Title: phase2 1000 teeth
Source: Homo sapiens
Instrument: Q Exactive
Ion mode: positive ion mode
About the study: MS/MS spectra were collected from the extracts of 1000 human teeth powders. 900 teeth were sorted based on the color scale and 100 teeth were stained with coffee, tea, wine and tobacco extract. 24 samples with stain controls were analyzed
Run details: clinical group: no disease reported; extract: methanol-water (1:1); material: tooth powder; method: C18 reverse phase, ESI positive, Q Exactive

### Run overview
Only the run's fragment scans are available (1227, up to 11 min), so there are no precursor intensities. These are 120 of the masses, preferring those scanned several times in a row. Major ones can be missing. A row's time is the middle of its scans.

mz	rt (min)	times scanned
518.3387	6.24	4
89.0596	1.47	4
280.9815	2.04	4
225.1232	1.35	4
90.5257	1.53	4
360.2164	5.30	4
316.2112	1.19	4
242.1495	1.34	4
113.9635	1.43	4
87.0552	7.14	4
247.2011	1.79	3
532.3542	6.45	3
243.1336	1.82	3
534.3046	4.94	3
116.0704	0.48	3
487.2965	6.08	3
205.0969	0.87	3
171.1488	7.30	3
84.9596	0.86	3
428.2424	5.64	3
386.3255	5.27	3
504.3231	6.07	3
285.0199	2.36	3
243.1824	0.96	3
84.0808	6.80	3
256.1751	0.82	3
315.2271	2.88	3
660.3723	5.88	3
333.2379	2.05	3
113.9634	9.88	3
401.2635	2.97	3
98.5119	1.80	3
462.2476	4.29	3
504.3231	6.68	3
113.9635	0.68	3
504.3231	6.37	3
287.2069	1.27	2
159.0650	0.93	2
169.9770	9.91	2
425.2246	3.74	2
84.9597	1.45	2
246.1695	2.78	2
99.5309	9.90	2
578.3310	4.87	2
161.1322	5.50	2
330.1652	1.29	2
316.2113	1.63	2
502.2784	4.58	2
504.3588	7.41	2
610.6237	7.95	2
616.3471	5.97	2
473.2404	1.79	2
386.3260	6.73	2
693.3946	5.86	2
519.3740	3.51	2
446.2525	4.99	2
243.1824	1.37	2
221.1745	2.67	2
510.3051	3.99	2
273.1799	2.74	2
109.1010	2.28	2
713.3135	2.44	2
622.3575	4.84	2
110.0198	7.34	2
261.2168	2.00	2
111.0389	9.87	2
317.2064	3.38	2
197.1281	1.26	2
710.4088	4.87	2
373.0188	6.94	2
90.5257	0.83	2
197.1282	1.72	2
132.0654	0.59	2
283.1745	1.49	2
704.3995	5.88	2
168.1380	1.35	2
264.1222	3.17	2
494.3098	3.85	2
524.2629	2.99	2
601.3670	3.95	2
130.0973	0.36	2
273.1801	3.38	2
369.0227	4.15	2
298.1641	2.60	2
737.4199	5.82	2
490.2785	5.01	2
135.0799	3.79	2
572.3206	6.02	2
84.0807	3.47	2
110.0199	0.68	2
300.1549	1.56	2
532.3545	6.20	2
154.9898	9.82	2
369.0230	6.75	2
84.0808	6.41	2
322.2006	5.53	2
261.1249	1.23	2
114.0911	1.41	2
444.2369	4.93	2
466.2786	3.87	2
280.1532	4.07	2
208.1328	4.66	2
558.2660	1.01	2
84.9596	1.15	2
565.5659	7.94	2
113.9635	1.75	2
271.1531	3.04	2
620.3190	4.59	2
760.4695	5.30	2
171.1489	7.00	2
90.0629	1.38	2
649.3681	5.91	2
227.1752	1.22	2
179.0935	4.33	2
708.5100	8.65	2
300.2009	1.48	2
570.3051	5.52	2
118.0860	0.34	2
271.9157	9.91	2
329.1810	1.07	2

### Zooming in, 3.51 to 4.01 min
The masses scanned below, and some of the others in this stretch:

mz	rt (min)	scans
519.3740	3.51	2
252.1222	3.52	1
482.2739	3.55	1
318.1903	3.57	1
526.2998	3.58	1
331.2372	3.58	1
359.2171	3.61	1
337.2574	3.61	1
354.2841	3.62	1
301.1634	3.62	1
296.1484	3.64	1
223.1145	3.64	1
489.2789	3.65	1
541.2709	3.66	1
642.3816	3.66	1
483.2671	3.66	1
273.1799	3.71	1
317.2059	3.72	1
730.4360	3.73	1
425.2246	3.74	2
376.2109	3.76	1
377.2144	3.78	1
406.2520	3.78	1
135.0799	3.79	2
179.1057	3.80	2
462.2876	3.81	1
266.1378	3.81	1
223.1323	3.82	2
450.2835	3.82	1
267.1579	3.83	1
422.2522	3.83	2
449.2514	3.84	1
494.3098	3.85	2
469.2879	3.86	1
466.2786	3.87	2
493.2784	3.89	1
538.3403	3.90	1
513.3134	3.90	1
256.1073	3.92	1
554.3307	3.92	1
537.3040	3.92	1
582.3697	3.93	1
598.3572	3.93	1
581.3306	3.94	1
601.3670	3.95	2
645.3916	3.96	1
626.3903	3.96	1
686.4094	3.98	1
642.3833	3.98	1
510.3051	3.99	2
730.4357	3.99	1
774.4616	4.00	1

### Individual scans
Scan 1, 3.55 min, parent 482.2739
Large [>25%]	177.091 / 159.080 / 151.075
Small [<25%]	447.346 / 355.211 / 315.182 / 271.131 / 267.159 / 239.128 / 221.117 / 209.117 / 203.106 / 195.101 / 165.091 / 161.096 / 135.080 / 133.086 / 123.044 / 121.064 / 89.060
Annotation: C25H40NO8+; most likely C25H36O8 as [M+NH4]+. No structure assigned.
Peak assignments:
- 355.211 = C19H31O6+
- 315.182 = C19H25NO3+•
- 221.117 = C13H17O3+
- 203.106 = C13H15O2+
- 195.101 = C11H15O3+
- 177.091 = C11H13O2+
- 161.096 = C11H13O+
- 159.080 = C11H11O+
- 151.075 = C9H11O2+
- 135.080 = C9H11O+
- 133.086 = C6H13O3+
- 121.064 = C8H9O+
- 89.060 = C4H9O2+

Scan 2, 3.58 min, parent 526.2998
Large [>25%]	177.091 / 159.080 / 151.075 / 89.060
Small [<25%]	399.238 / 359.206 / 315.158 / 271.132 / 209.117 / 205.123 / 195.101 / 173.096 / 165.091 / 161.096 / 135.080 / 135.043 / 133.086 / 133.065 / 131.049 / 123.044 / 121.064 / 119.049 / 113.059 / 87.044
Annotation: Tentative composition C27H44NO9+.
Peak assignments:
- 399.238 = C21H35O7+
- 359.206 = C18H31O7+
- 271.132 = C17H19O3+
- 177.091 = C11H13O2+
- 173.096 = C12H13O+
- 161.096 = C11H13O+
- 159.080 = C11H11O+
- 151.075 = C9H11O2+
- 135.080 = C9H11O+
- 133.086 = C6H13O3+
- 121.064 = C8H9O+
- 89.060 = C4H9O2+

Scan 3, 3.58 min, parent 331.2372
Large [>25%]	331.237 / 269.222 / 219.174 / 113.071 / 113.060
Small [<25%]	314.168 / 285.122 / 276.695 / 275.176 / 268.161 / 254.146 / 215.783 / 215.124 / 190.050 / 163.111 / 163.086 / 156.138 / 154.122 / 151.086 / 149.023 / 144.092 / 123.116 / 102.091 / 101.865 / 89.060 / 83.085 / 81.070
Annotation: C20H31N2O2+; most likely C20H30N2O2 as [M+H]+. No structure assigned.
Peak assignments:
- 331.237 = C20H31N2O2+ precursor
- 275.176 = C16H23N2O2+ loss of C4H8
- 219.174 = C15H23O+
- 163.086 = C9H11N2O+
- 123.116 = C9H15+
- 113.071 = C5H9N2O+
- 113.060 = C6H9O2+
- 102.091 = C5H12NO+

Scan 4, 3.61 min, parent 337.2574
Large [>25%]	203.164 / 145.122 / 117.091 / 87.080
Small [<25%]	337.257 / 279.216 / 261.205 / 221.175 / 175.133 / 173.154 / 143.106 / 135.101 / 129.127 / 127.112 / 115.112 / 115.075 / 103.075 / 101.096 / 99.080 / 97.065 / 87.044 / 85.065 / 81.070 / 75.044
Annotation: C17H37O6+; most likely C17H36O6 as [M+H]+. No structure assigned.
Candidates for C17H36O6 [M+H]+, with the chance of each:
- 0.34 CCOCC(C)OCC(C)OCC(C)OCC(C)OCC(C)O
- 0.08 CCOC(C)COC(C)COC(C)COC(C)COC(C)CO
- 0.58 none of these
Peak assignments:
- 337.257 = C17H37O6+ precursor
- 261.205 = C14H29O4+ loss of C3H8O2
- 203.164 = C11H23O3+
- 145.122 = C8H17O2+
- 143.106 = C8H15O2+
- 129.127 = C8H17O+
- 127.112 = C8H15O+
- 117.091 = C6H13O2+
- 115.075 = C6H11O2+
- 103.075 = C5H11O2+
- 101.096 = C6H13O+
- 87.080 = C5H11O+
- 85.065 = C5H9O+
- 75.044 = C3H7O2+

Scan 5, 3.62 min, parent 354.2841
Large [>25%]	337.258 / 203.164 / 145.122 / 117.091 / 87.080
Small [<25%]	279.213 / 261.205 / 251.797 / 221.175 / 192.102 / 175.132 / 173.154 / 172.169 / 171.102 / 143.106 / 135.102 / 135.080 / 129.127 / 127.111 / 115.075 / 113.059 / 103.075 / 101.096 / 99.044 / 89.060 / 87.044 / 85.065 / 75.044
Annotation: Elutes with scan 4, and together they fit one molecule, C17H36O6, as [M+H]+ there and [M+NH4]+ here. So this ion is probably C17H40NO6+.
Candidates for C17H36O6 [M+NH4]+, with the chance of each:
- 0.10 CCOCC(C)OCC(C)OCC(C)OCC(C)OCC(C)O
- 0.90 none of these
Peak assignments:
- 337.258 = C17H37O6+ loss of NH3
- 261.205 = C14H29O4+
- 175.132 = C9H19O3+
- 173.154 = C10H21O2+
- 145.122 = C8H17O2+
- 143.106 = C8H15O2+
- 129.127 = C8H17O+
- 127.111 = C8H15O+
- 117.091 = C6H13O2+
- 115.075 = C6H11O2+
- 103.075 = C5H11O2+
- 101.096 = C6H13O+
- 87.080 = C5H11O+
- 85.065 = C5H9O+

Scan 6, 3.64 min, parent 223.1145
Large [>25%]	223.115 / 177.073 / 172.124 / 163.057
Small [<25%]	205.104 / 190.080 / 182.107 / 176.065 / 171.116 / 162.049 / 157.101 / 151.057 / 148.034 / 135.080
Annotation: Ion formula C13H19OS+; adduct and structure open.
Peak assignments:
- 223.115 = C13H19OS+ precursor
- 205.104 = C13H17S+ loss of H2O
- 177.073 = C11H13S+ loss of C2H6O
- 176.065 = C11H12S+•
- 172.124 = C13H16+•
- 163.057 = C10H11S+ loss of C3H8O
- 157.101 = C12H13+
- 151.057 = C9H11S+ loss of C4H8O
- 135.080 = C9H11O+ loss of C4H8S

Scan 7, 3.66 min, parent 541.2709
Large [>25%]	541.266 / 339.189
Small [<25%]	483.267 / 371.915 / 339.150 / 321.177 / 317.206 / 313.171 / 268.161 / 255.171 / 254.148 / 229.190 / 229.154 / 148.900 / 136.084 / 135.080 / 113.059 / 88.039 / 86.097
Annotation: Fragments with one fitting formula: 135.080 C9H11O+, 113.059 C6H9O2+, 88.039 C3H6NO2+. Formula candidates: C21H41N4O12+ 0.10. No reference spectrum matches.

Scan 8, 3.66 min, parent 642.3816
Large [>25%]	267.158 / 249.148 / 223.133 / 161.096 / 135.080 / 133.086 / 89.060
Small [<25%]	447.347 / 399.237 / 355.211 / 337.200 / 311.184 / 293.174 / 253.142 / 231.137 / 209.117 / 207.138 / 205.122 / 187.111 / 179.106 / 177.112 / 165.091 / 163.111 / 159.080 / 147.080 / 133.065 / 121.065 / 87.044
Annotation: C33H56NO11+; most likely C33H52O11 as [M+NH4]+. No structure assigned.
Candidates for C33H52O11 [M+NH4]+, with the chance of each:
- 0.19 CC(C)(c1ccc(OCCOCCOCCOCCO)cc1)c1ccc(OCCOCCOCCOCCOCCO)cc1 (in silico)
- 0.81 none of these
Peak assignments:
- 355.211 = C19H31O6+
- 311.184 = C17H27O5+
- 293.174 = C17H25O4+
- 267.158 = C15H23O4+
- 249.148 = C15H21O3+
- 223.133 = C13H19O3+
- 209.117 = C12H17O3+
- 205.122 = C13H17O2+
- 187.111 = C13H15O+
- 177.112 = C8H17O4+
- 165.091 = C10H13O2+
- 163.111 = C11H15O+
- 161.096 = C11H13O+
- 147.080 = C10H11O+
- 135.080 = C9H11O+
- 133.086 = C6H13O3+
- 133.065 = C9H9O+
- 121.065 = C8H9O+
- 89.060 = C4H9O2+
- 87.044 = C4H7O2+

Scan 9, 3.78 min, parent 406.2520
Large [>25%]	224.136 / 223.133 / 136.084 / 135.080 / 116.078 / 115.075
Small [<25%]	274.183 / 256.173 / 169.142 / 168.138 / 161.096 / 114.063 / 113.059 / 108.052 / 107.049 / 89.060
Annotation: Fragments with one fitting formula: 135.080 C9H11O+, 115.075 C6H11O2+, 113.059 C6H9O2+, 107.049 C7H7O+. No confident formula. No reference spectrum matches.

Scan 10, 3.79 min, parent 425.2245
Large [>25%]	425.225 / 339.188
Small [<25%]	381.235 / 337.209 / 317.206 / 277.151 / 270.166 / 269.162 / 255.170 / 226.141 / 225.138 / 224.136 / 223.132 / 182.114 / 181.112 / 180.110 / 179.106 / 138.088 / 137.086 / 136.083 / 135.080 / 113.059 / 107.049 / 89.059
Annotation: C19H34N2NaO7+; most likely C19H34N2O7 as [M+Na]+. No structure assigned. Class: Carboxylic acids and derivatives. This scan alone may not settle the call.
Candidates for C19H34N2O7 [M+Na]+, with the chance of each:
- 0.08 C=C(C)C(=O)OCCOC(=O)NCC(C)(C)CC(C)CCNC(=O)OCCO
- 0.06 C=C(C)C(=O)OCCOC(=O)NCCC(C)CC(C)(C)CNC(=O)OCCO
- 0.05 C=C(C)C(=O)OCCOC(=O)NCC(C)CC(C)(C)CCNC(=O)OCCO (in silico)
- 0.04 C=C(C)C(=O)OCCOC(=O)NCCC(C)(C)CC(C)CNC(=O)OCCO (in silico)
- 0.77 none of these
Peak assignments:
- 425.225 = C19H34N2NaO7+ precursor
- 381.235 = C18H34N2NaO5+ loss of CO2
- 339.188 = C15H28N2NaO5+ loss of C4H6O2
- 337.209 = C16H30N2NaO4+ loss of C3H4O3
- 277.151 = C13H22N2NaO3+
- 226.141 = C10H21NNaO3+
- 225.138 = C15H17N2+
- 223.132 = C13H19O3+
- 179.106 = C11H15O2+
- 135.080 = C9H11O+
- 113.059 = C6H9O2+

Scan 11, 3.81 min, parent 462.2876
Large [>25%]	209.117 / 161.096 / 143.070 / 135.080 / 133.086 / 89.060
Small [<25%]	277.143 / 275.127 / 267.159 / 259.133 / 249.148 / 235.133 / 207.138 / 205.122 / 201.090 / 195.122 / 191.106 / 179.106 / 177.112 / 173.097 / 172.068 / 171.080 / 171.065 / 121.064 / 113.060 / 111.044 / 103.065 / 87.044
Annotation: Formula candidates: C23H44NO6S+ 0.58. The first would be C23H43NO6S as [M+H]+. Under C23H44NO6S+: fragment formulas: 267.159 C15H23O4+, 249.148 C15H21O3+, 235.133 C14H19O3+, 209.117 C12H17O3+, 207.138 C13H19O2+, 205.122 C13H17O2+, 201.090 C13H13O2+, 195.122 C8H19O5+, 191.106 C12H15O2+, 179.106 C11H15O2+, 173.097 C12H13O+, 171.080 C12H11O+, 171.065 C8H11O4+, 161.096 C11H13O+, 143.070 C7H11O3+, 135.080 C9H11O+, 121.064 C8H9O+, 113.060 C6H9O2+, 111.044 C6H7O2+, 87.044 C4H7O2+. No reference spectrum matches.

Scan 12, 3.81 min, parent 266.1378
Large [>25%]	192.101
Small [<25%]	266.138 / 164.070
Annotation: Ion formula C14H20NO4+; adduct and structure open. This scan alone may not settle the call.
Peak assignments:
- 266.138 = C14H20NO4+ precursor
- 192.101 = C11H14NO2+ loss of C3H6O2
- 164.070 = C9H10NO2+

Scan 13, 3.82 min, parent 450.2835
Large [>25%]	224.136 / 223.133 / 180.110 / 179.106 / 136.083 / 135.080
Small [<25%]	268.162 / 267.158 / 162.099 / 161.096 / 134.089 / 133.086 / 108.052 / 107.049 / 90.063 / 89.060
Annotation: C25H40NO6+; most likely C25H36O6 as [M+NH4]+. No structure assigned.
Peak assignments:
- 267.158 = C15H23O4+
- 223.133 = C13H19O3+
- 179.106 = C11H15O2+
- 161.096 = C11H13O+
- 135.080 = C9H11O+
- 107.049 = C7H7O+

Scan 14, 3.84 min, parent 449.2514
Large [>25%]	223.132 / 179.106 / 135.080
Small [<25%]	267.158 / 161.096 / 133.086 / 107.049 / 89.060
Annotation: C25H37O7+; most likely C25H36O7 as [M+H]+. No structure assigned. Class: Benzene and substituted derivatives.
Candidates for C25H36O7 [M+H]+, with the chance of each:
- 0.14 CC(C)(c1ccc(OCCOCCO)cc1)c1ccc(OCCOCCOCCO)cc1 (in silico)
- 0.07 CC(C)(c1ccc(OCCOCCO)cc1)c1ccc(OCCOCCO)c(CCO)c1
- 0.05 CC(C)(c1ccc(OCCO)cc1)c1ccc(OCCOCCOCCOCCO)cc1 (in silico)
- 0.74 none of these
Peak assignments:
- 267.158 = C15H23O4+
- 223.132 = C13H19O3+
- 179.106 = C11H15O2+
- 161.096 = C11H13O+
- 135.080 = C9H11O+
- 107.049 = C7H7O+

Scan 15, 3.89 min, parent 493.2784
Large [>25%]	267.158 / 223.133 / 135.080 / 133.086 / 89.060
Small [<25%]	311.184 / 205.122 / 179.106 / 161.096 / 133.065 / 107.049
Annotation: Ion formula C27H41O8+; adduct and structure open. Class: Benzene and substituted derivatives.
Peak assignments:
- 311.184 = C17H27O5+
- 267.158 = C15H23O4+
- 223.133 = C13H19O3+
- 179.106 = C11H15O2+
- 161.096 = C11H13O+
- 135.080 = C9H11O+
- 107.049 = C7H7O+

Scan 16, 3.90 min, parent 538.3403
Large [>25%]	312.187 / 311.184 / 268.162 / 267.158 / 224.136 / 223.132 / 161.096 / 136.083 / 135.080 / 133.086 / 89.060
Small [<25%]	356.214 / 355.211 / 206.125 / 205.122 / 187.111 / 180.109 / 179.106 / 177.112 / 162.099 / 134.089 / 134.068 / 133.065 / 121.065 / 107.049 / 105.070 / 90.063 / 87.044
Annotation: Fragments with one fitting formula: 135.080 C9H11O+, 133.086 C6H13O3+, 121.065 C8H9O+, 107.049 C7H7O+, 89.060 C4H9O2+. Commonly read as 133.086 (polyethylene glycol unit), 89.060 (polyethylene glycol unit), though other structures fit. No confident formula. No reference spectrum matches.

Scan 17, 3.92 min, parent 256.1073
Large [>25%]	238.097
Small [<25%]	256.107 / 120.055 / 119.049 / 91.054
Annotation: C14H14N3O2+; most likely C14H13N3O2 as [M+H]+. No structure assigned. Class: Azoles.
Candidates for C14H13N3O2 [M+H]+, with the chance of each:
- 0.37 2-(benzotriazol-2-yl)-4-(2-hydroxyethyl)phenol, OCCc1ccc(O)c(-n2nc3ccccc3n2)c1
- 0.06 2-(benzotriazol-2-yl)-4-(1-hydroxyethyl)phenol, CC(O)c1ccc(O)c(-n2nc3ccccc3n2)c1
- 0.05 1-[2-(benzotriazol-2-yl)phenyl]ethane-1,1-diol, CC(O)(O)c1ccccc1-n1nc2ccccc2n1
- 0.04 3-(benzotriazol-2-yl)-4-(2-hydroxyethyl)phenol, OCCc1ccc(O)cc1-n1nc2ccccc2n1
- 0.48 none of these
Peak assignments:
- 256.107 = C14H14N3O2+ precursor
- 238.097 = C14H12N3O+ loss of H2O
- 119.049 = C8H7O+
- 91.054 = C7H7+

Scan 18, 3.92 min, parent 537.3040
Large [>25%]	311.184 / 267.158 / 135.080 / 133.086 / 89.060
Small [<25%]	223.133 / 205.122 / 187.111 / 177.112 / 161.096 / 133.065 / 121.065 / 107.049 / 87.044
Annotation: C29H45O9+; most likely C29H44O9 as [M+H]+. No structure assigned. Class: Benzene and substituted derivatives.
Candidates for C29H44O9 [M+H]+, with the chance of each:
- 0.19 CC(C)(c1ccc(OCCOCCOCCO)cc1)c1ccc(OCCOCCOCCOCCO)cc1 (in silico)
- 0.07 CC(C)(c1ccc(OCCOCCOCCO)cc1)c1ccc(OCCOCCOCCO)c(CCO)c1
- 0.74 none of these
Peak assignments:
- 311.184 = C17H27O5+
- 267.158 = C15H23O4+
- 223.133 = C13H19O3+
- 205.122 = C13H17O2+
- 177.112 = C8H17O4+
- 161.096 = C11H13O+
- 135.080 = C9H11O+
- 133.086 = C6H13O3+
- 133.065 = C9H9O+
- 89.060 = C4H9O2+

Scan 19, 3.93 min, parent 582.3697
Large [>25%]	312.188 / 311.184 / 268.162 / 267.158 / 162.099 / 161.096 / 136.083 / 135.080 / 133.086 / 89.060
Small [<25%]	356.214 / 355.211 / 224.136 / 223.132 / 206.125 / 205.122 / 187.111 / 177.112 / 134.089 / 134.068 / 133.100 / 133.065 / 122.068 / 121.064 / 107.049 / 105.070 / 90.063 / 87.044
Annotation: Fragments with one fitting formula: 135.080 C9H11O+, 133.086 C6H13O3+, 121.064 C8H9O+, 107.049 C7H7O+, 105.070 C8H9+, 89.060 C4H9O2+, 87.044 C4H7O2+. Commonly read as 133.086 (polyethylene glycol unit), 89.060 (polyethylene glycol unit), though other structures fit. No confident formula. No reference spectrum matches.

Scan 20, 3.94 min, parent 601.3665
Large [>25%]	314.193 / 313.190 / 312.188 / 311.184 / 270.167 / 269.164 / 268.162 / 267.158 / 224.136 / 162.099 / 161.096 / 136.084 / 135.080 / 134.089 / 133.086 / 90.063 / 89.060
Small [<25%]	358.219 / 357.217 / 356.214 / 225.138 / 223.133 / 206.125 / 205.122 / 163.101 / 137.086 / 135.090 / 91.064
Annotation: Fragments with one fitting formula: 135.080 C9H11O+, 133.086 C6H13O3+, 89.060 C4H9O2+. Commonly read as 133.086 (polyethylene glycol unit), 89.060 (polyethylene glycol unit), though other structures fit. No confident formula. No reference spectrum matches.

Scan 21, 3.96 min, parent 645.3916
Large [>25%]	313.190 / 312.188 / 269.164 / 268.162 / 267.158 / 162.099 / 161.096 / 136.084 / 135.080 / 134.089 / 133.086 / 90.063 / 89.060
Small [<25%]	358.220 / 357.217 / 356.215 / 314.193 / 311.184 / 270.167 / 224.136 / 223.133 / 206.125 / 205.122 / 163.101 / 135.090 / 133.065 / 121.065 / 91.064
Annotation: Fragments with one fitting formula: 135.080 C9H11O+, 133.086 C6H13O3+, 121.065 C8H9O+, 89.060 C4H9O2+. Commonly read as 133.086 (polyethylene glycol unit), 89.060 (polyethylene glycol unit), though other structures fit. No confident formula. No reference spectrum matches.

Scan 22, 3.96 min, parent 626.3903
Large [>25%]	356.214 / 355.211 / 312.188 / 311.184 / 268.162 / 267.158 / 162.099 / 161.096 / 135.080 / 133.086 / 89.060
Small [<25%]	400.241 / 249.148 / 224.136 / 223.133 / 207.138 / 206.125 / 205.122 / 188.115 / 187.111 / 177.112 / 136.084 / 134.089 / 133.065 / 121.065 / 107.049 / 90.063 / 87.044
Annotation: Tentative composition C33H56NO10+. This spectrum alone may not be enough to confirm it.
Peak assignments:
- 355.211 = C19H31O6+
- 312.188 = C24H24+•
- 311.184 = C17H27O5+
- 267.158 = C15H23O4+
- 249.148 = C15H21O3+
- 223.133 = C13H19O3+
- 207.138 = C13H19O2+
- 205.122 = C13H17O2+
- 187.111 = C13H15O+
- 177.112 = C8H17O4+
- 161.096 = C11H13O+
- 135.080 = C9H11O+
- 133.086 = C6H13O3+
- 133.065 = C9H9O+
- 121.065 = C8H9O+
- 107.049 = C7H7O+
- 89.060 = C4H9O2+
- 87.044 = C4H7O2+

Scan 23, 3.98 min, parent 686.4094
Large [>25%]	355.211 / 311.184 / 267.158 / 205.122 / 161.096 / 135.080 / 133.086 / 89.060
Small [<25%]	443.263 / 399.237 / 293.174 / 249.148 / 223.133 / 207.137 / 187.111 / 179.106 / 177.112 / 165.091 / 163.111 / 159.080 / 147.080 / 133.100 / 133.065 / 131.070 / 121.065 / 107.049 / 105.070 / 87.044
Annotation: C35H60NO12+; most likely C35H56O12 as [M+NH4]+. No structure assigned.
Candidates for C35H56O12 [M+NH4]+, with the chance of each:
- 0.18 CC(C)(c1ccc(OCCOCCOCCOCCOCCO)cc1)c1ccc(OCCOCCOCCOCCOCCO)cc1
- 0.07 CC(C)(c1ccc(OCCOCCOCCOCCO)cc1)c1ccc(OCCOCCOCCOCCOCCOCCO)cc1 (in silico)
- 0.75 none of these
Peak assignments:
- 399.237 = C21H35O7+
- 355.211 = C19H31O6+
- 311.184 = C17H27O5+
- 293.174 = C17H25O4+
- 267.158 = C15H23O4+
- 249.148 = C15H21O3+
- 223.133 = C13H19O3+
- 207.137 = C13H19O2+
- 205.122 = C13H17O2+
- 187.111 = C13H15O+
- 179.106 = C11H15O2+
- 177.112 = C8H17O4+
- 165.091 = C10H13O2+
- 163.111 = C11H15O+
- 161.096 = C11H13O+
- 135.080 = C9H11O+
- 133.100 = C10H13+
- 133.086 = C6H13O3+
- 133.065 = C9H9O+
- 131.070 = C6H11O3+
- 121.065 = C8H9O+
- 107.049 = C7H7O+
- 105.070 = C8H9+
- 89.060 = C4H9O2+
- 87.044 = C4H7O2+

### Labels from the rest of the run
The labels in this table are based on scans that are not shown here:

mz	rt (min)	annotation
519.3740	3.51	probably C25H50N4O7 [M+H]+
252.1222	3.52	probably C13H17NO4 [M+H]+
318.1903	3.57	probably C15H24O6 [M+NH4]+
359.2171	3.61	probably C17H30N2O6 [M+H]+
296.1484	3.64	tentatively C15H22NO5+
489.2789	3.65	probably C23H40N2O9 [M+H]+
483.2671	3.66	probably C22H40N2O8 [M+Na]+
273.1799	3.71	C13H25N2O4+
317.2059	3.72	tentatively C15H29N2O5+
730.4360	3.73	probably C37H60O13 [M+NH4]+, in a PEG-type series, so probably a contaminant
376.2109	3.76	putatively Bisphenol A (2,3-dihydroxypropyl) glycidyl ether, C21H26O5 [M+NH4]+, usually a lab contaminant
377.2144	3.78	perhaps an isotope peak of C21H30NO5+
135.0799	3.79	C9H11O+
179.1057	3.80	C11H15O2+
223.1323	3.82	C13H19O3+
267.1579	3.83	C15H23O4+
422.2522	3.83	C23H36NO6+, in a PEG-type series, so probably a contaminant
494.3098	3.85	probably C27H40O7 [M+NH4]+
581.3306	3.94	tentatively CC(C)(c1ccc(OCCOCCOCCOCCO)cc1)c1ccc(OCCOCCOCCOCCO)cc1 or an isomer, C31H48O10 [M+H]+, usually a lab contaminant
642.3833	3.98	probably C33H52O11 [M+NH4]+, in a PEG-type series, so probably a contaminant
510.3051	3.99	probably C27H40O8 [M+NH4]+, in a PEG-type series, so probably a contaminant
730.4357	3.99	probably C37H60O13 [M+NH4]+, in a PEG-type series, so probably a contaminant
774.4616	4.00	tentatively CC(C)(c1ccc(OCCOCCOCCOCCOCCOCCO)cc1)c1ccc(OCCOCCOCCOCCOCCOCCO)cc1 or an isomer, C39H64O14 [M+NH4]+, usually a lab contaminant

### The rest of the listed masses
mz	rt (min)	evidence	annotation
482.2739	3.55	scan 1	probably C25H36O8 [M+NH4]+
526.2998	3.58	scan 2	tentatively C27H44NO9+
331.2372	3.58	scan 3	probably C20H30N2O2 [M+H]+
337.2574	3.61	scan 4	probably C17H36O6 [M+H]+
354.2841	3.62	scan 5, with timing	probably [M+NH4]+ of the molecule that gives 337.2574 (C17H36O6)
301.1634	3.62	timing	probably [M+H]+ of the molecule that gives 318.1903 (C15H24O6)
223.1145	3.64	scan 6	C13H19OS+
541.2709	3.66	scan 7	unassigned
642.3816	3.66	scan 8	probably C33H52O11 [M+NH4]+, in a PEG-type series, so probably a contaminant
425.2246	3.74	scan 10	probably C19H34N2O7 [M+Na]+
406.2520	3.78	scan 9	unassigned
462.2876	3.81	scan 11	unassigned
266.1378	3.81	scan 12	probably C14H20NO4+
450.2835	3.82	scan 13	probably C25H36O6 [M+NH4]+
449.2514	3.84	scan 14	probably C25H36O7 [M+H]+
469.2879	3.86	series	probably a PEG-type polymer or detergent, one of a series 44.026 Da apart in neutral mass
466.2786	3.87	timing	probably [M+NH4]+ of the molecule that gives 449.2514 (C25H36O7)
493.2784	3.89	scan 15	C27H41O8+
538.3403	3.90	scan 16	unassigned
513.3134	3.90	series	probably a PEG-type polymer or detergent, one of a series 44.026 Da apart in neutral mass
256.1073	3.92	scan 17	probably C14H13N3O2 [M+H]+
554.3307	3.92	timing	probably [M+NH4]+ of the molecule that gives 537.3040 (C29H44O9)
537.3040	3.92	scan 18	probably C29H44O9 [M+H]+
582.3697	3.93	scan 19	unassigned
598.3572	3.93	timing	probably [M+NH4]+ of the molecule that gives 581.3306 (C31H48O10), usually a lab contaminant
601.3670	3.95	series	probably a PEG-type polymer or detergent, one of a series 44.026 Da apart in neutral mass
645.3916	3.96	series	probably a PEG-type polymer or detergent, one of a series 44.026 Da apart in neutral mass
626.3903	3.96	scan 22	tentatively C33H56NO10+
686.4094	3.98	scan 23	probably C35H56O12 [M+NH4]+, in a PEG-type series, so probably a contaminant

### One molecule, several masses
- At 3.57 min, 2 masses probably come from one molecule, C15H24O6: 318.1903 [M+NH4]+ and 301.1634 [M+H]+.
- At 3.61 min, 2 masses probably come from one molecule, C17H36O6: 337.2574 [M+H]+ and 354.2841 [M+NH4]+.
- At 3.84 min, 2 masses probably come from one molecule, C25H36O7: 449.2514 [M+H]+ and 466.2786 [M+NH4]+.
- At 3.92 min, 2 masses probably come from one molecule, C29H44O9: 537.3040 [M+H]+ and 554.3307 [M+NH4]+.
- At 3.94 min, 2 masses probably come from one molecule, tentatively CC(C)(c1ccc(OCCOCCOCCOCCO)cc1)c1ccc(OCCOCCOCCOCCO)cc1 or an isomer (C31H48O10), usually a lab contaminant: 581.3306 [M+H]+ and 598.3572 [M+NH4]+.